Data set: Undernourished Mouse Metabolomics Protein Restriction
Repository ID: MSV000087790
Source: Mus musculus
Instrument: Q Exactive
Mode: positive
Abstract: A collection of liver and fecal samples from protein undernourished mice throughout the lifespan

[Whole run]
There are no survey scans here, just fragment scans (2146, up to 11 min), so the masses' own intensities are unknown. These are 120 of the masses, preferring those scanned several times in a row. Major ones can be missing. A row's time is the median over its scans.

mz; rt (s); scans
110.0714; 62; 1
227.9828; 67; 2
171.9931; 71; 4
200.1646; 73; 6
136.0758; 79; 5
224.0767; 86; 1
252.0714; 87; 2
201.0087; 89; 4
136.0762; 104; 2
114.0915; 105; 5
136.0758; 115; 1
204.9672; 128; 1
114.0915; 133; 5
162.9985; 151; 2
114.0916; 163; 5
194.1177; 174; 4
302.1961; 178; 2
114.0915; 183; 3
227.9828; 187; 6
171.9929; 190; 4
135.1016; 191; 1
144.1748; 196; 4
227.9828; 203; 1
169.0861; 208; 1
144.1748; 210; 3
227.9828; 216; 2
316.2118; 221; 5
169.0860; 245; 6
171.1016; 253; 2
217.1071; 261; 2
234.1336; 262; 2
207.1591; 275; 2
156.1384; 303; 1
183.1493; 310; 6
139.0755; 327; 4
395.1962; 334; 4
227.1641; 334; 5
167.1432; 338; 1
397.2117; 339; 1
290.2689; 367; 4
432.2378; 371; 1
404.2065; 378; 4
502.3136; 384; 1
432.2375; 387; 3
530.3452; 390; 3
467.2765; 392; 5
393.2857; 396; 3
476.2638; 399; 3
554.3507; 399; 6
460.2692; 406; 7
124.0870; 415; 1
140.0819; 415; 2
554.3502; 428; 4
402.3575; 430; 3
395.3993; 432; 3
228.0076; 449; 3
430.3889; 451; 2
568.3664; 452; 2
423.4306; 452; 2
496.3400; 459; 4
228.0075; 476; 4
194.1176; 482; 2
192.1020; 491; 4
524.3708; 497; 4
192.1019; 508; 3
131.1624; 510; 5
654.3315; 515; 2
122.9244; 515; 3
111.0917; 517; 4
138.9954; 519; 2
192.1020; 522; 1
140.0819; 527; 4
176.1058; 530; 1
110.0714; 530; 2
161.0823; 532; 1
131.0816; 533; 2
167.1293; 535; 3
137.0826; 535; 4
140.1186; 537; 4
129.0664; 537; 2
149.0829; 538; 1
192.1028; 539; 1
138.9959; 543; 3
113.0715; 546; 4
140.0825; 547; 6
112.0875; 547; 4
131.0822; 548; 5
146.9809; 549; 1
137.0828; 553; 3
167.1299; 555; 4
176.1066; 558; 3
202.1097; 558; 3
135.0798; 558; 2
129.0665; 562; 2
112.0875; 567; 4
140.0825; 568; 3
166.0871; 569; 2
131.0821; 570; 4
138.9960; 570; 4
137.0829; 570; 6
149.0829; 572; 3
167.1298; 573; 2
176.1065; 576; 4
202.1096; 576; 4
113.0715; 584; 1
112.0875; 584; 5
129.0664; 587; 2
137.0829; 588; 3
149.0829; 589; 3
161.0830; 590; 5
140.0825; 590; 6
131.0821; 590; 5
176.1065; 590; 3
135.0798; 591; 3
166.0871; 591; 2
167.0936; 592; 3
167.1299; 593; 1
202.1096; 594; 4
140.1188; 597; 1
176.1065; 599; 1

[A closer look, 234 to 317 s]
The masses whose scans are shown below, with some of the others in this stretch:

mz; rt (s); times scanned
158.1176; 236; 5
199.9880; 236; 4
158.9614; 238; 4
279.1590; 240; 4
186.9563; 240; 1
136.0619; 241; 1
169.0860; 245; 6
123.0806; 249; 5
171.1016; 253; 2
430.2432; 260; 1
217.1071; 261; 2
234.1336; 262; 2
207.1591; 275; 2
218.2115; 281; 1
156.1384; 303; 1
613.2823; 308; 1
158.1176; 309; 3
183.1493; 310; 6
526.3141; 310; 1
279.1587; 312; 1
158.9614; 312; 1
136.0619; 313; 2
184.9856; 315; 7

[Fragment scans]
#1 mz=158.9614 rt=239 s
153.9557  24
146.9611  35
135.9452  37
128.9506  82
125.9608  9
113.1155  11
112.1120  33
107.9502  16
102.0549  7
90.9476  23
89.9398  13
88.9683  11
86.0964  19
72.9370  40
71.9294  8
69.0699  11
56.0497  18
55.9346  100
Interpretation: Reads as salt cluster ion.

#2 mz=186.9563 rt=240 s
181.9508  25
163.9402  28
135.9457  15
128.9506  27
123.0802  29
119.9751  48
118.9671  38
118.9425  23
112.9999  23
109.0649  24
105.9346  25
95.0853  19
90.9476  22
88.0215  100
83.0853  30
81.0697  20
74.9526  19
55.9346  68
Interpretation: Reads as inorganic or metal-containing ion.

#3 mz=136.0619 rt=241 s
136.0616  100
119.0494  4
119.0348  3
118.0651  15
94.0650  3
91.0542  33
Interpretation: Ion formula C5H6N5+; adduct and structure open.

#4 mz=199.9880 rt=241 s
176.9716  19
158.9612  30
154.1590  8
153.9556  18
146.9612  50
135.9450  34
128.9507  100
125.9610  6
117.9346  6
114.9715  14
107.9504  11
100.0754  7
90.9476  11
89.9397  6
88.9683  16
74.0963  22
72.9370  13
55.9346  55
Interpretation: Reads as inorganic or metal-containing ion.

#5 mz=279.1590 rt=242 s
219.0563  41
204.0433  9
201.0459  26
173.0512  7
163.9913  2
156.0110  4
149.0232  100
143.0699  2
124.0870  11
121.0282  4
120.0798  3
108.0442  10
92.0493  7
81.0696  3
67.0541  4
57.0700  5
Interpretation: Likely Dibutyl phthalate, CCCCOC(=O)c1ccccc1C(=O)OCCCC or a close isomer (C16H22O4, [M+H]+). Likely class: Benzene and substituted derivatives.
Assigned peaks:
- 57.0700 C4H9+
- 121.0282 C7H5O2+
- 149.0232 C8H5O3+

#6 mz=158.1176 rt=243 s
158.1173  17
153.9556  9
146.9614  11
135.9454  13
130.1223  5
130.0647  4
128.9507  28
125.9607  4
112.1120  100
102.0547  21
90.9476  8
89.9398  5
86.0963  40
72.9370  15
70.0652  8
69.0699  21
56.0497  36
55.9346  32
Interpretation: Ion C8H16NO2+, likely [M+H]+ of C8H15NO2; structure open.
Assigned peaks:
- 56.0497 C3H6N+
- 69.0699 C5H9+ (loss of C3H7NO2)
- 70.0652 C4H8N+ (loss of C4H8O2)
- 86.0963 C5H12N+ (loss of C3H4O2)
- 102.0547 C4H8NO2+ (loss of C4H8)
- 112.1120 C7H14N+ (loss of CH2O2)
- 130.1223 C7H16NO+ (loss of CO)
- 158.1173 C8H16NO2+ precursor

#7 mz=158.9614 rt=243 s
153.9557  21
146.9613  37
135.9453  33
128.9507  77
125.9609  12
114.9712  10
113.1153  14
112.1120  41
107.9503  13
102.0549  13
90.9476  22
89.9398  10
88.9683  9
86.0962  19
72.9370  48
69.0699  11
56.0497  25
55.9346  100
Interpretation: Reads as salt cluster ion.

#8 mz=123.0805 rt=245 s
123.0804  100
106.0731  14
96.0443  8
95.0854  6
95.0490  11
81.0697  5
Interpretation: Ion formula probably C8H11O+.
Assigned peaks:
- 81.0697 C6H9+ (loss of C2H2O)
- 95.0490 C6H7O+ (loss of C2H4)
- 95.0854 C7H11+ (loss of CO)
- 123.0804 C8H11O+ precursor

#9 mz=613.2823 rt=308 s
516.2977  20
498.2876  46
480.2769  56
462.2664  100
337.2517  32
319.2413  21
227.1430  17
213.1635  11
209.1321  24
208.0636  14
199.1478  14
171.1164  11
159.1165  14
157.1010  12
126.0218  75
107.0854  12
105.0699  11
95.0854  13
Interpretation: Tentatively 3-Sulfocholyltaurine, CC(CCC(=O)NCCS(=O)(=O)O)C1CCC2C3C(O)CC4CC(OS(=O)(=O)O)CCC4(C)C3CC(O)C12C or a related isomer (C26H45NO10S2, [M+NH4]+). Likely class: Steroids and steroid derivatives.
Assigned peaks:
- 95.0854 C7H11+
- 105.0699 C8H9+
- 107.0854 C8H11+
- 126.0218 C2H8NO3S+
- 157.1010 C12H13+
- 159.1165 C12H15+
- 171.1164 C13H15+
- 199.1478 C15H19+
- 208.0636 C7H14NO4S+
- 213.1635 C16H21+
- 227.1430 C16H19O+
- 462.2664 C22H40NO9+
- 480.2769 C22H42NO10+
- 516.2977 C26H46NO7S+ (loss of H3NO3S)
Ranked candidates for C26H45NO10S2 [M+NH4]+:
- 3-Sulfocholyltaurine, CC(CCC(=O)NCCS(=O)(=O)O)C1CCC2C3C(O)CC4CC(OS(=O)(=O)O)CCC4(C)C3CC(O)C12C (0.26)
- CC(CCC(=O)NCCS(=O)(=O)O)C1CCC2C3C(OS(=O)(=O)O)CC4CC(O)CCC4(C)C3CC(O)C12C (0.16)
- something else (0.58)

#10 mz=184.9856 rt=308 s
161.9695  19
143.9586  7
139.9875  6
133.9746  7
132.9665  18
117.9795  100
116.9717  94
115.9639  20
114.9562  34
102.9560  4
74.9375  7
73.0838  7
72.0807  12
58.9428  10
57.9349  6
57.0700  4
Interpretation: Reads as inorganic or metal-containing ion.

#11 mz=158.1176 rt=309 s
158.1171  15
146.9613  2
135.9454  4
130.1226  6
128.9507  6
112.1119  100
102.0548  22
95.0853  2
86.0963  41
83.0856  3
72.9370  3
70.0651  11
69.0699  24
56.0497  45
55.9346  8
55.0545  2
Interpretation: Ion C8H16NO2+, likely [M+H]+ of C8H15NO2; structure open.
Assigned peaks:
- 56.0497 C3H6N+
- 69.0699 C5H9+ (loss of C3H7NO2)
- 70.0651 C4H8N+ (loss of C4H8O2)
- 86.0963 C5H12N+ (loss of C3H4O2)
- 102.0548 C4H8NO2+ (loss of C4H8)
- 112.1119 C7H14N+ (loss of CH2O2)
- 130.1226 C7H16NO+ (loss of CO)
- 158.1171 C8H16NO2+ precursor
Ranked candidates for C8H15NO2 [M+H]+:
- 2-(ethenylamino)-4-methylpentanoic acid, C=CNC(CC(C)C)C(=O)O (0.13)
- 2-methyl-4-(2-methylpropyl)-1,3-oxazolidin-5-one, CC(C)CC1NC(C)OC1=O (0.04)
- something else (0.83)

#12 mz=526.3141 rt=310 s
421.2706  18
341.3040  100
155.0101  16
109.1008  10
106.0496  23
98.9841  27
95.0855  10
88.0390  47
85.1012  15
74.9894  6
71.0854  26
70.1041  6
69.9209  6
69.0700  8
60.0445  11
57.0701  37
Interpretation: A weak lead: LPS 18:0, C24H48NO9P, [M+H]+.
Assigned peaks:
- 57.0701 C4H9+
- 60.0445 C2H6NO+
- 69.0700 C5H9+
- 71.0854 C5H11+
- 85.1012 C6H13+
- 88.0390 C3H6NO2+
- 95.0855 C7H11+
- 98.9841 H4O4P+
- 106.0496 C3H8NO3+
- 109.1008 C8H13+
- 155.0101 C3H8O5P+
- 341.3040 C21H41O3+
- 421.2706 C21H42O6P+

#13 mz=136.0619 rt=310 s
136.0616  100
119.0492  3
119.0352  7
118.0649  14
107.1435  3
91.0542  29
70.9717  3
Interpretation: Ion formula C5H6N5+; adduct and structure open.

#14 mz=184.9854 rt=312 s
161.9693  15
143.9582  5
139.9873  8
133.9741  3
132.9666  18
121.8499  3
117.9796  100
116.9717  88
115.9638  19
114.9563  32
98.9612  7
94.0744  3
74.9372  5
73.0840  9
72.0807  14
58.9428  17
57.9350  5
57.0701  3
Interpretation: Reads as inorganic or metal-containing ion.

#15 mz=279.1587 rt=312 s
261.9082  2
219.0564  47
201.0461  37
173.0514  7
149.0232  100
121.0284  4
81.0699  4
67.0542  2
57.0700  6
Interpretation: Likely Dibutyl phthalate, CCCCOC(=O)c1ccccc1C(=O)OCCCC or a close isomer (C16H22O4, [M+H]+). Likely class: Benzene and substituted derivatives. This scan alone may not settle the call.
Assigned peaks:
- 57.0700 C4H9+
- 121.0284 C7H5O2+
- 149.0232 C8H5O3+

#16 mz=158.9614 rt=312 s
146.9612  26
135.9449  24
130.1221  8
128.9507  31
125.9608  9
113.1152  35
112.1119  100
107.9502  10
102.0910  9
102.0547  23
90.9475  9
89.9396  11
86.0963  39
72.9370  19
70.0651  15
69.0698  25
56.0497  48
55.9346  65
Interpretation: Reads as salt cluster ion.

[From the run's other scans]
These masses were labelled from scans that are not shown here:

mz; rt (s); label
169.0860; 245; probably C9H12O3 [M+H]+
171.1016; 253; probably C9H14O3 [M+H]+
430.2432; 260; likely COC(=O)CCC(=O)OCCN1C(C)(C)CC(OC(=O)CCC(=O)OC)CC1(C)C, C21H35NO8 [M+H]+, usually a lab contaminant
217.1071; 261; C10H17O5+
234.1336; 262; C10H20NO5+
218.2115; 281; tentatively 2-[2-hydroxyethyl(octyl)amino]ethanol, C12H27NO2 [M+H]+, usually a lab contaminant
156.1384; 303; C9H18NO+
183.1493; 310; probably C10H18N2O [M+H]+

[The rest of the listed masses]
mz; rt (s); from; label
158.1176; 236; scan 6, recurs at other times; probably C8H15NO2 [M+H]+ (perhaps background, or a peak's tail)
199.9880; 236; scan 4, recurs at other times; probably an inorganic or metal-containing ion (perhaps background, or a peak's tail)
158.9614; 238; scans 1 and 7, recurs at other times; probably a salt cluster ion (perhaps background, or a peak's tail)
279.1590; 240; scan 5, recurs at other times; likely Dibutyl phthalate or an isomer, C16H22O4 [M+H]+, usually a lab contaminant (perhaps background, or a peak's tail)
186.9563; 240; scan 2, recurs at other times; probably an inorganic or metal-containing ion (perhaps background, or a peak's tail)
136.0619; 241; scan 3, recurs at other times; probably C5H6N5+ (perhaps background, or a peak's tail)
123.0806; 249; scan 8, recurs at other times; tentatively C8H11O+ (perhaps background, or a peak's tail)
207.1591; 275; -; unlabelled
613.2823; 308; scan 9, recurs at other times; tentatively 3-Sulfocholyltaurine or an isomer, C26H45NO10S2 [M+NH4]+ (perhaps background, or a peak's tail)
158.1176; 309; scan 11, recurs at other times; probably C8H15NO2 [M+H]+ (perhaps background, or a peak's tail)
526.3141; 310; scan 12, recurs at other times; tentatively LPS 18:0, C24H48NO9P [M+H]+ (perhaps background, or a peak's tail)
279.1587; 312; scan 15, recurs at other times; likely Dibutyl phthalate or an isomer, C16H22O4 [M+H]+, usually a lab contaminant (perhaps background, or a peak's tail)
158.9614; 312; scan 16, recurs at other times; probably a salt cluster ion (perhaps background, or a peak's tail)
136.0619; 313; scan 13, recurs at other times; probably C5H6N5+ (perhaps background, or a peak's tail)
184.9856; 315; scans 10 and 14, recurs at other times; probably an inorganic or metal-containing ion (perhaps background, or a peak's tail)